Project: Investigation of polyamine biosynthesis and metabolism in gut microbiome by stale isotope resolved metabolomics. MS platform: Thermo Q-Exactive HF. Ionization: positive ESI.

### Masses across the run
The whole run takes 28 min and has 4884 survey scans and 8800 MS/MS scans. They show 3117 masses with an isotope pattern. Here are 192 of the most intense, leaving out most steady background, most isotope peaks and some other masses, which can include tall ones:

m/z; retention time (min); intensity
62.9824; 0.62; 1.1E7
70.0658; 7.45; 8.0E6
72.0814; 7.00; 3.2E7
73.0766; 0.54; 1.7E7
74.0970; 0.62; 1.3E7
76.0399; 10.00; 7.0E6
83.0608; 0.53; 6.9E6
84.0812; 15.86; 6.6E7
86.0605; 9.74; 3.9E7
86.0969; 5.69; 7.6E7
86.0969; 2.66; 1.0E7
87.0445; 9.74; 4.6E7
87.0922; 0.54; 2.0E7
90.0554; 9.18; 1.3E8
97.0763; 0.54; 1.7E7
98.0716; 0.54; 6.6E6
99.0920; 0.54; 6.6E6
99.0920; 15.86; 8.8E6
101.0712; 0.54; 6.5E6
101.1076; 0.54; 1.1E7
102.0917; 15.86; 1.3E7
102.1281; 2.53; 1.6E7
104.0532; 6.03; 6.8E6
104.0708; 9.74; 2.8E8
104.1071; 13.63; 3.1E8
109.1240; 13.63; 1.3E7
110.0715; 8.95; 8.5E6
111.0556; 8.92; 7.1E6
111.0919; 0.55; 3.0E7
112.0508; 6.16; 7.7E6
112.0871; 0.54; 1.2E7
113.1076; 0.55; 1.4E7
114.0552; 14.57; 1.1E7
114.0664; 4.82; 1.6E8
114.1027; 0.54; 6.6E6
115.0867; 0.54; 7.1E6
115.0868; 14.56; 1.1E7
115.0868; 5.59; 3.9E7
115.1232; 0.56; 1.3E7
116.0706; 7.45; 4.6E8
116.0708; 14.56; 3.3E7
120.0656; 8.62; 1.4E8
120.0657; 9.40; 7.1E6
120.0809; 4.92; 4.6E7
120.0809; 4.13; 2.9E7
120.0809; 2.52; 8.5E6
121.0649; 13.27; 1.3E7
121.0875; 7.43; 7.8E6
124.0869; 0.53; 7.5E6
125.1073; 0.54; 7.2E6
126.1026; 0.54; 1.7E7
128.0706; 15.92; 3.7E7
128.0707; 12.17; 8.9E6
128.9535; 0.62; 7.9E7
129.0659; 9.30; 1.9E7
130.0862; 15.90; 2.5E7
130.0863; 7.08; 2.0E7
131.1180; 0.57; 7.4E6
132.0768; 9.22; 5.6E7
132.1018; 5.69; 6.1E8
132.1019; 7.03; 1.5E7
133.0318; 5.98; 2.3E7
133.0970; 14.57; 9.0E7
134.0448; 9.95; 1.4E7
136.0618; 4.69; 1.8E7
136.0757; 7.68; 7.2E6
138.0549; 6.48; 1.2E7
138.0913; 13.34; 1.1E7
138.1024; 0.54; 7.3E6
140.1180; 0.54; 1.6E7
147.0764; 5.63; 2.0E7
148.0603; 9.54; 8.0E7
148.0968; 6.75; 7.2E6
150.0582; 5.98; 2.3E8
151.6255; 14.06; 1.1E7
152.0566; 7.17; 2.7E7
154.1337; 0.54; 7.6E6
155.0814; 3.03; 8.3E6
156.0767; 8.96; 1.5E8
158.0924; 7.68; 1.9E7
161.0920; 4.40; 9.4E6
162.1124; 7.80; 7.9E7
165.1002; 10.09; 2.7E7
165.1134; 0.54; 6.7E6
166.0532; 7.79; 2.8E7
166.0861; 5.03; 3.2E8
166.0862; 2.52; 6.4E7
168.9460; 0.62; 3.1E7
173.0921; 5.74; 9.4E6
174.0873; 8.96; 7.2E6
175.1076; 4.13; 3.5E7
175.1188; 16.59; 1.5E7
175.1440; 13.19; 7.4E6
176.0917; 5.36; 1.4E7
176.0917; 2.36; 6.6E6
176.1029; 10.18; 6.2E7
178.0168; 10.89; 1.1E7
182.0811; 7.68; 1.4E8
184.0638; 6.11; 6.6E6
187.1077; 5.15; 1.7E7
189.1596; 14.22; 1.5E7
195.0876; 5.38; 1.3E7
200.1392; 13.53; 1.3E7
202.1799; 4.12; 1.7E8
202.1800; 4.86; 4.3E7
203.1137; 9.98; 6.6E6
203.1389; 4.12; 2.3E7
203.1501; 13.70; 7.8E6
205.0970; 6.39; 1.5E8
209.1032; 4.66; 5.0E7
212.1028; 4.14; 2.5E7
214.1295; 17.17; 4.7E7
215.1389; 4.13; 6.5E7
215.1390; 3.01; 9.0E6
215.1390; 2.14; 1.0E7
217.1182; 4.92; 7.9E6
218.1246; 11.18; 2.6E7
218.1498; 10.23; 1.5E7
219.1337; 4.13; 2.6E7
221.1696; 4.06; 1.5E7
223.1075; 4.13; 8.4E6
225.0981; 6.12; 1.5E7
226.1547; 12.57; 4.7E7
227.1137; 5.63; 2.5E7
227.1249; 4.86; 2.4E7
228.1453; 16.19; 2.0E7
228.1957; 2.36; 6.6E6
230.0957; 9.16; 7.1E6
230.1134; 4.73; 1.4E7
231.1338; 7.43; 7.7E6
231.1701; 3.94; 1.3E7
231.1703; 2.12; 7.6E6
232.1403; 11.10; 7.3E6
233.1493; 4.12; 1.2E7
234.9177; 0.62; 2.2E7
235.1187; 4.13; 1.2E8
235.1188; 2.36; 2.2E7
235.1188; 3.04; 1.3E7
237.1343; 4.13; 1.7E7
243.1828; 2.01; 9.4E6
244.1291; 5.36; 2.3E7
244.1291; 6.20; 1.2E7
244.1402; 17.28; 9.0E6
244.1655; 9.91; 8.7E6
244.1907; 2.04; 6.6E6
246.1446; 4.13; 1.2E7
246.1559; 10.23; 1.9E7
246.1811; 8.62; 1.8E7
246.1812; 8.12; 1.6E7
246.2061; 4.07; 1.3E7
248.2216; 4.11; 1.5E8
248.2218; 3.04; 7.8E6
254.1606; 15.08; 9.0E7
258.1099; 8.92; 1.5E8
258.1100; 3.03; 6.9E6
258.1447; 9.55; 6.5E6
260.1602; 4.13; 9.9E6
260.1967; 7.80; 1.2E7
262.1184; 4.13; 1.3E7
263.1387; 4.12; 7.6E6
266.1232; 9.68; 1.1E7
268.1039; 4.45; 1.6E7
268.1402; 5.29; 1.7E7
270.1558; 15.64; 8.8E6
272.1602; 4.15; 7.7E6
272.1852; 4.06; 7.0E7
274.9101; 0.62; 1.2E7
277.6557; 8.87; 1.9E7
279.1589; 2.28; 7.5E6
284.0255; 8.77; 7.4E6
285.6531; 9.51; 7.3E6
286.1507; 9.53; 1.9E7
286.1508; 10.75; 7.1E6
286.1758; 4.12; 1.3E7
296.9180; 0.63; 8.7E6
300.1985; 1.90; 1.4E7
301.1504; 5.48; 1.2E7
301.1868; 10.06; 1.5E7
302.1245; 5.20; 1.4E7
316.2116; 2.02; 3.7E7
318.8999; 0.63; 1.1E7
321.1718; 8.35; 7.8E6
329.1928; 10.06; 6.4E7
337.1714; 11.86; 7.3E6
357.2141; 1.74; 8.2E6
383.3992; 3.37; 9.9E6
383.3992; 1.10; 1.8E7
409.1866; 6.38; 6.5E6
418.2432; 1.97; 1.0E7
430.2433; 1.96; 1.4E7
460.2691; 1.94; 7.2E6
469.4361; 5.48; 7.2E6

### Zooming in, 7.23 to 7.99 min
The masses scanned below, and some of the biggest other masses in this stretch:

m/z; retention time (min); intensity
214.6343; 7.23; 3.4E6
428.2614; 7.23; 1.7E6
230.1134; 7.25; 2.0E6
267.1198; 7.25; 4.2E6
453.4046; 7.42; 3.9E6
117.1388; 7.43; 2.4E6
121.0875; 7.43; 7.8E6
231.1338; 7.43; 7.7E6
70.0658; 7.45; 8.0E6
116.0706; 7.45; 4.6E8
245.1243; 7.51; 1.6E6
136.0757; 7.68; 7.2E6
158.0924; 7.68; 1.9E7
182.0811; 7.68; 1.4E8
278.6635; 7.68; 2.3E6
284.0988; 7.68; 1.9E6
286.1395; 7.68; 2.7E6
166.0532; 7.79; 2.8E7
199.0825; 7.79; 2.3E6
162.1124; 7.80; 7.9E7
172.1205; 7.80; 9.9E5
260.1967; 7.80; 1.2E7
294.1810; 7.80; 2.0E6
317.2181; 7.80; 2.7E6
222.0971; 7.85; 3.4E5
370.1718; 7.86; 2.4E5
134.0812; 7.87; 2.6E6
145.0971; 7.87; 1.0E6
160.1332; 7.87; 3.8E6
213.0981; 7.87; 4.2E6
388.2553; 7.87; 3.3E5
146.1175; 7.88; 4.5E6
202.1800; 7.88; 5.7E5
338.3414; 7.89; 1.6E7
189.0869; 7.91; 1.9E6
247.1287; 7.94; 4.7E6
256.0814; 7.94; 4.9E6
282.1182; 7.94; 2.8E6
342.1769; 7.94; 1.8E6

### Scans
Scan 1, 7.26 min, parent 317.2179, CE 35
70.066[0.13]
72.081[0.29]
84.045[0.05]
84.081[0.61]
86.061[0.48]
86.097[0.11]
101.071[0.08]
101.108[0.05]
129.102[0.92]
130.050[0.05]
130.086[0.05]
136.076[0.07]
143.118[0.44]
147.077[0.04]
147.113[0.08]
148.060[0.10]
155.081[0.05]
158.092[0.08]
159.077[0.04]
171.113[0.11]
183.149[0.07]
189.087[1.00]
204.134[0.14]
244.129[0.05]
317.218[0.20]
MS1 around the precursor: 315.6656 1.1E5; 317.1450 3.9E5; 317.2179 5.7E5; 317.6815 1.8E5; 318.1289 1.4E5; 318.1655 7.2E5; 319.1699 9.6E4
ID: Assigned product ions: 189.087 C7H13N2O4+, 129.102 C6H13N2O+. Ion C14H29N4O4+, likely [M+H]+ of C14H28N4O4; structure open. Estimated probability 0.99.

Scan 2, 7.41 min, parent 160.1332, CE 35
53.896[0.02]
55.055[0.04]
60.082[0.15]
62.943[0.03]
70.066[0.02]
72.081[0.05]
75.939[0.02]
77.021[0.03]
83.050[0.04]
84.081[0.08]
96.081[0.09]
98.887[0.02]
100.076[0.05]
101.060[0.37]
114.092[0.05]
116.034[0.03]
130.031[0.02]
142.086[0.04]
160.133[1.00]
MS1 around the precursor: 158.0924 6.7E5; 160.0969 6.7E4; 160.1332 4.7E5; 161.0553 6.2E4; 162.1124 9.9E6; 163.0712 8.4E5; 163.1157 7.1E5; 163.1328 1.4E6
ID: Composition C8H18NO2+; not identified further. Estimated probability 1.00. Likely class: Carboxylic acids and derivatives.

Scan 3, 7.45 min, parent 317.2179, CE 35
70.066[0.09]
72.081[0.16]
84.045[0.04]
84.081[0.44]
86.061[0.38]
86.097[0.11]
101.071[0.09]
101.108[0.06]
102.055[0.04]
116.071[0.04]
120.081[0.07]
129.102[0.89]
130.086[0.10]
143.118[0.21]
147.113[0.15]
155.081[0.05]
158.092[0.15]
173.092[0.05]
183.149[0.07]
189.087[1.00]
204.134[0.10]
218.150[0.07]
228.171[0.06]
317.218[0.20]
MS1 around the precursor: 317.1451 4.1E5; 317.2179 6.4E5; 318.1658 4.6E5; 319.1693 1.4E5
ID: Ion C14H29N4O4+, likely [M+H]+ of C14H28N4O4; structure open. Estimated probability 0.99.

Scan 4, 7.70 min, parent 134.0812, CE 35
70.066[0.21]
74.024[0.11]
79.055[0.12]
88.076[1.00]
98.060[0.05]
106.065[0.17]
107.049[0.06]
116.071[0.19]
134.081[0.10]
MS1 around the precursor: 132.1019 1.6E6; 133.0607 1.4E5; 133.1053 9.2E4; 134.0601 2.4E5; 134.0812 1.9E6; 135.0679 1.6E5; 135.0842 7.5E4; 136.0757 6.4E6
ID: Ion C5H12NO3+, likely [M+H]+ of C5H11NO3; structure open. Estimated probability 0.99.
Possible structures for C5H11NO3 [M+H]+ (probability):
CCC(O)C(N)C(=O)O 13%
2-Amino-4-hydroxy-3-methylbutanoic acid, CC(CO)C(N)C(=O)O 5%
2-amino-4-hydroxypentanoic acid, CC(O)CC(N)C(=O)O 5%
something else 77%

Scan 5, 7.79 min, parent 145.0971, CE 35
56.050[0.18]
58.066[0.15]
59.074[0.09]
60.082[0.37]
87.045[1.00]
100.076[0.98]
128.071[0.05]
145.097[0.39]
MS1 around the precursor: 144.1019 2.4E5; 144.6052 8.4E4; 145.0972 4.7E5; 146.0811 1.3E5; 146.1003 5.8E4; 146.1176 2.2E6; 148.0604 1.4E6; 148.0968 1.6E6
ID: Composition C6H13N2O2+; not identified further. Estimated probability 0.99.

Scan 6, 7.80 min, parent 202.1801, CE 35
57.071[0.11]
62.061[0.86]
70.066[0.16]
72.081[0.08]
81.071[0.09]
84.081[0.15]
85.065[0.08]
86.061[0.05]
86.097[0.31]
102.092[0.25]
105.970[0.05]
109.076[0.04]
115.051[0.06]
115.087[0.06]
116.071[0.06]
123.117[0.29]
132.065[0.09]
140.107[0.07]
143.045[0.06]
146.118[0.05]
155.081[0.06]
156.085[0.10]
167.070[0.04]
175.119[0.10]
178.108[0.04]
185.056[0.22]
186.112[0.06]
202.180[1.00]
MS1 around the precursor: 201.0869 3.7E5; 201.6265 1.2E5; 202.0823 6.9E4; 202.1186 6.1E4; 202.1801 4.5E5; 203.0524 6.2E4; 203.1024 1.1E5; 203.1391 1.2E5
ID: Composition C11H24NO2+; not identified further. Estimated probability 0.99.
Possible structures for C11H23NO2 [M+H]+ (probability):
4-Hydroxy-1-(2-hydroxyethyl)-2,2,6,6-tetramethylpiperidine, CC1(C)CC(O)CC(C)(C)N1CCO 15%
something else 85%

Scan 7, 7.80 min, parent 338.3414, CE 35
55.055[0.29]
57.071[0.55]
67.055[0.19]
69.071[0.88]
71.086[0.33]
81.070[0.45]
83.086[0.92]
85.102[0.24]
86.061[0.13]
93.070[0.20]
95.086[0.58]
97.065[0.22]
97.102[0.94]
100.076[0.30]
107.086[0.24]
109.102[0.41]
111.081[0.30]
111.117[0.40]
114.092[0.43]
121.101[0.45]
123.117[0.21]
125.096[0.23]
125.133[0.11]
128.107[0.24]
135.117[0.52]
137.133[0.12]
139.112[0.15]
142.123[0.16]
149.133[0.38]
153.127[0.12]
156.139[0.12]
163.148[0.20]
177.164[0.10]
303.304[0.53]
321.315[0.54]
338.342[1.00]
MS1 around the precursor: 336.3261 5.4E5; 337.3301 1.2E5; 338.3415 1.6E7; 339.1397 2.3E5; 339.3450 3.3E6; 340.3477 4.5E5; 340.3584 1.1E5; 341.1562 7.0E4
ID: Fragment formulas: 321.315 C22H41O+, 97.102 C7H13+, 95.086 C7H11+, 83.086 C6H11+, 69.071 C5H9+, 57.071 C4H9+. Composition C22H44NO+; not identified further. Estimated probability 1.00. Likely class: Fatty Acyls.

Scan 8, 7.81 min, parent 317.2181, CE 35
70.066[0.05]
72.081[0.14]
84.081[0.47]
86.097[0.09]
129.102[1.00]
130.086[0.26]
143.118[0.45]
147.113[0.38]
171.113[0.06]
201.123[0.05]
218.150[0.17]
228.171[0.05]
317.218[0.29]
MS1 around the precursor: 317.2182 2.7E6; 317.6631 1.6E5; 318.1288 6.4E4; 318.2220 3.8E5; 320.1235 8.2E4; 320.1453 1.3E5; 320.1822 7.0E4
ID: Assigned ions: 218.150 C9H20N3O3+, 147.113 C6H15N2O2+, 143.118 C7H15N2O+, 130.086 C6H12NO2+, 129.102 C6H13N2O+, 84.081 C5H10N+. Ion C14H29N4O4+, likely [M+H]+ of C14H28N4O4; structure open. Estimated probability 1.00. Likely class: Polypeptides.

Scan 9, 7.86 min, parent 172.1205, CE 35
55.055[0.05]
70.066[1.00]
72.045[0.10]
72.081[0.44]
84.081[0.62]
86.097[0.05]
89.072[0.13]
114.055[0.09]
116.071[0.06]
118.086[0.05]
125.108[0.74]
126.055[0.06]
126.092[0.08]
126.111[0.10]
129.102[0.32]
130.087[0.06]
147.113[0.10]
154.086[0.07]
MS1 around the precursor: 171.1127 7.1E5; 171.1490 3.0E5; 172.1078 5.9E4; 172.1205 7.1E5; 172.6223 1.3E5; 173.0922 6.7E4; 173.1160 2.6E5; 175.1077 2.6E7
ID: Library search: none. No formula scored well. Low-mass fragments fit 129.102 C6H13N2O+, 126.092 C7H12NO+, 125.108 C7H13N2+, 114.055 C5H8NO2+, 89.072 C3H9N2O+.

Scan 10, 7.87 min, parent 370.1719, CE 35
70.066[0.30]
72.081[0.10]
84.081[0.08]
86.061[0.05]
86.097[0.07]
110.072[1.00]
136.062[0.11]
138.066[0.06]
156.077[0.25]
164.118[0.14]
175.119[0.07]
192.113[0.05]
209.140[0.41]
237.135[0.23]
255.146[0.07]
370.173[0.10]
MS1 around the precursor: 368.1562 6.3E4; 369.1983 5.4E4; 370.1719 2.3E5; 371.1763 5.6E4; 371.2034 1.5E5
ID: Ion C15H24N5O6+, likely [M+H]+ of C15H23N5O6; structure open. Estimated probability 0.94.
Possible structures for C15H23N5O6 [M+H]+ (probability):
CC(C)C(NC(=O)C(N)Cc1cnc[nH]1)C(=O)NC(CC(=O)O)C(=O)O 53%
something else 47%

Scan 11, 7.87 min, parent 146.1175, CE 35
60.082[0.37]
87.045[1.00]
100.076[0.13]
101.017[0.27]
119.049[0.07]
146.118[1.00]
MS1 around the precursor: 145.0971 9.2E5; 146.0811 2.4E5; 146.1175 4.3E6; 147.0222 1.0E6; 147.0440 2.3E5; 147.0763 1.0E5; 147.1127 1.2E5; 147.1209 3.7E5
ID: Composition C7H16NO2+; not identified further. Estimated probability 1.00.

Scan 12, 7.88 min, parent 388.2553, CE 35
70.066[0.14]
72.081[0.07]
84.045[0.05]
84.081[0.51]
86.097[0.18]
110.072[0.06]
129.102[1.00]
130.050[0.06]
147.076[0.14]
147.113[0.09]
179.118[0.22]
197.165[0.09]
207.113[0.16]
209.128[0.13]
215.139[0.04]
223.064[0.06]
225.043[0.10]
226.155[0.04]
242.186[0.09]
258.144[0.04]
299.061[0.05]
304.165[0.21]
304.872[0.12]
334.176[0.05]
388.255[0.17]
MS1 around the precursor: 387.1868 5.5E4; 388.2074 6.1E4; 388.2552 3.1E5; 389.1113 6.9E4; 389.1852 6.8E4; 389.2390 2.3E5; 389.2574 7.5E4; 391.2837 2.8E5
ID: Tentatively Gln-Lys-Leu, CC(C)CC(NC(=O)C(CCCCN)NC(=O)C(N)CCC(N)=O)C(=O)O or a related isomer (C17H33N5O5, [M+H]+). Estimated probability 0.50.

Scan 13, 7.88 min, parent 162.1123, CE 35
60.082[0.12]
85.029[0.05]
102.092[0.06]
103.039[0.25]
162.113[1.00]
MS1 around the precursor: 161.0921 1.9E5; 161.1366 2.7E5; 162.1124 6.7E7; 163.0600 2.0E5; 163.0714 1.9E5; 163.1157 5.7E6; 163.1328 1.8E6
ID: Composition C7H16NO3+; not identified further. Estimated probability 1.00.

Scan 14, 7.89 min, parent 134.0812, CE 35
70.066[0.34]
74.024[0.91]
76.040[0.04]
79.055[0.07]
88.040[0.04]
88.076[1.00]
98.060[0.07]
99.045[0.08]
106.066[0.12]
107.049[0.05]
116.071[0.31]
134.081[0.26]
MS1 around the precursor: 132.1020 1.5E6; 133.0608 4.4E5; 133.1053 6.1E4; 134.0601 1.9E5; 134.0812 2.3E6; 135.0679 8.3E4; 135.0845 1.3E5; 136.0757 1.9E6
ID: Ion C5H12NO3+, likely [M+H]+ of C5H11NO3; structure open. Estimated probability 0.96.
Possible structures for C5H11NO3 [M+H]+ (probability):
2-amino-4-hydroxypentanoic acid, CC(O)CC(N)C(=O)O 13%
CCC(O)C(N)C(=O)O 4%
2-Amino-4-hydroxy-3-methylbutanoic acid, CC(CO)C(N)C(=O)O 4%
NC(CCCO)C(=O)O 4%
something else 75%

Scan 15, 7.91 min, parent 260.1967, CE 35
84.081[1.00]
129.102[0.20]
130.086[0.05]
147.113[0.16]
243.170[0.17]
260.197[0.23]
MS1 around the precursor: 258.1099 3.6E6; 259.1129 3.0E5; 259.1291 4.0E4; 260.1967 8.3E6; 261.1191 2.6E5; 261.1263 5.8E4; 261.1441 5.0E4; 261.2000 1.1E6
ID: Putatively H-Lys-Leu-OH (C12H25N3O3, [M+H]+): CC(C)CC(NC(=O)C(N)CCCCN)C(=O)O A positional isomer or stereoisomer could give the same spectrum.

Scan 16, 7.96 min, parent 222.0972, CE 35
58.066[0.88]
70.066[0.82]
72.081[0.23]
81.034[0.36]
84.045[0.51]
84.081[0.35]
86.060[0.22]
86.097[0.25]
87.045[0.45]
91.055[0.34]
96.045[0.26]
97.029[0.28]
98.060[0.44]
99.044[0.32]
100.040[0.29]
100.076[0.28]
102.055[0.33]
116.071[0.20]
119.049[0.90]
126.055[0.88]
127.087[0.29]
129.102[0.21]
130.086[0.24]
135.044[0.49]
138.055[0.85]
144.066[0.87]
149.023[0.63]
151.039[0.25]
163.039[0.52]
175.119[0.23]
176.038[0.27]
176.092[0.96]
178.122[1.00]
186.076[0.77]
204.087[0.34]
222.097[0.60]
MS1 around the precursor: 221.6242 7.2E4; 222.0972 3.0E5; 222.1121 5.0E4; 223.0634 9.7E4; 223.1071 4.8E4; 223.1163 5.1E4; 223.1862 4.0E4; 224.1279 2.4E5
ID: Assigned product ions: 176.092 C7H14NO4+, 126.055 C6H8NO2+, 58.066 C3H8N+. Ion C8H16NO6+, likely [M+H]+ of C8H15NO6; structure open. Estimated probability 0.94.
Possible structures for C8H15NO6 [M+H]+ (probability):
CC(=O)NC1C(O)C(O)OC(CO)C1O 4%
N-acetylglucosamine, CC(=O)NC1C(O)OC(CO)C(O)C1O 3%
N-Acetyl-D-Mannosamine, CC(=O)NC(C=O)C(O)C(O)C(O)CO 3%
something else 90%

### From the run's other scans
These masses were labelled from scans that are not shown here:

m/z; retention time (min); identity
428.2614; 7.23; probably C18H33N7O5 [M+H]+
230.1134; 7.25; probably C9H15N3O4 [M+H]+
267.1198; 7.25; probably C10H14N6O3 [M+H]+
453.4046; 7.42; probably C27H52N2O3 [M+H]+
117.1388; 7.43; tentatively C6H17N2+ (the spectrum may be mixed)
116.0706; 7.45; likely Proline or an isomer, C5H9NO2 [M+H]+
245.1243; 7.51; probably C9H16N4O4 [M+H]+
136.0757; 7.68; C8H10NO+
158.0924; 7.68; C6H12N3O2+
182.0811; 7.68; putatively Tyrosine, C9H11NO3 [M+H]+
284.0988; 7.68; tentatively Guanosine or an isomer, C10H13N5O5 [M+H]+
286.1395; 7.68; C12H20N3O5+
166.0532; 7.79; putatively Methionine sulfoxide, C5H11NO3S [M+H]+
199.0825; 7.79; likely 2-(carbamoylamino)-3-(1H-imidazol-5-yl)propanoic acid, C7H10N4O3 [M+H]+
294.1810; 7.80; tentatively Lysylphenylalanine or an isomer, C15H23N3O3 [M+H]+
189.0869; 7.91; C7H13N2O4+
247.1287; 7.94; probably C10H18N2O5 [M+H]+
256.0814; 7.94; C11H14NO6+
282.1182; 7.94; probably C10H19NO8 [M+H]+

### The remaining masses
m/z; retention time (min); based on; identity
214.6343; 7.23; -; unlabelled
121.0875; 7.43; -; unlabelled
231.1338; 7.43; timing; probably [2M+H]+ of the molecule that gives 116.0706 (likely Proline or an isomer)
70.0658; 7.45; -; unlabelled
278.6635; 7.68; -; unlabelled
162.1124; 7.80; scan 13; C7H16NO3+
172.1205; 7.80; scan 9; unlabelled
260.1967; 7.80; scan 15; putatively H-Lys-Leu-OH or an isomer, C12H25N3O3 [M+H]+
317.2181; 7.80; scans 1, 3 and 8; probably C14H28N4O4 [M+H]+
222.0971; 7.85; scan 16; probably C8H15NO6 [M+H]+
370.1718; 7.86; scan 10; probably C15H23N5O6 [M+H]+
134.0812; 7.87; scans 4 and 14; probably C5H11NO3 [M+H]+
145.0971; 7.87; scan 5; C6H13N2O2+
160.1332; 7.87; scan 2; C8H18NO2+
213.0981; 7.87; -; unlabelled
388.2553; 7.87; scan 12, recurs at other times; tentatively Gln-Lys-Leu or an isomer, C17H33N5O5 [M+H]+ (perhaps background, or a peak's tail)
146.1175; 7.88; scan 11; C7H16NO2+
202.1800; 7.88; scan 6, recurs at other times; C11H24NO2+ (perhaps background, or a peak's tail)
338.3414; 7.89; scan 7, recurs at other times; C22H44NO+ (perhaps background, or a peak's tail)
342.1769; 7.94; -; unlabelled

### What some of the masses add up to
- At 7.45 min, 2 masses probably come from one molecule, likely Proline or an isomer (C5H9NO2): 116.0706 [M+H]+ and 231.1338 [2M+H]+.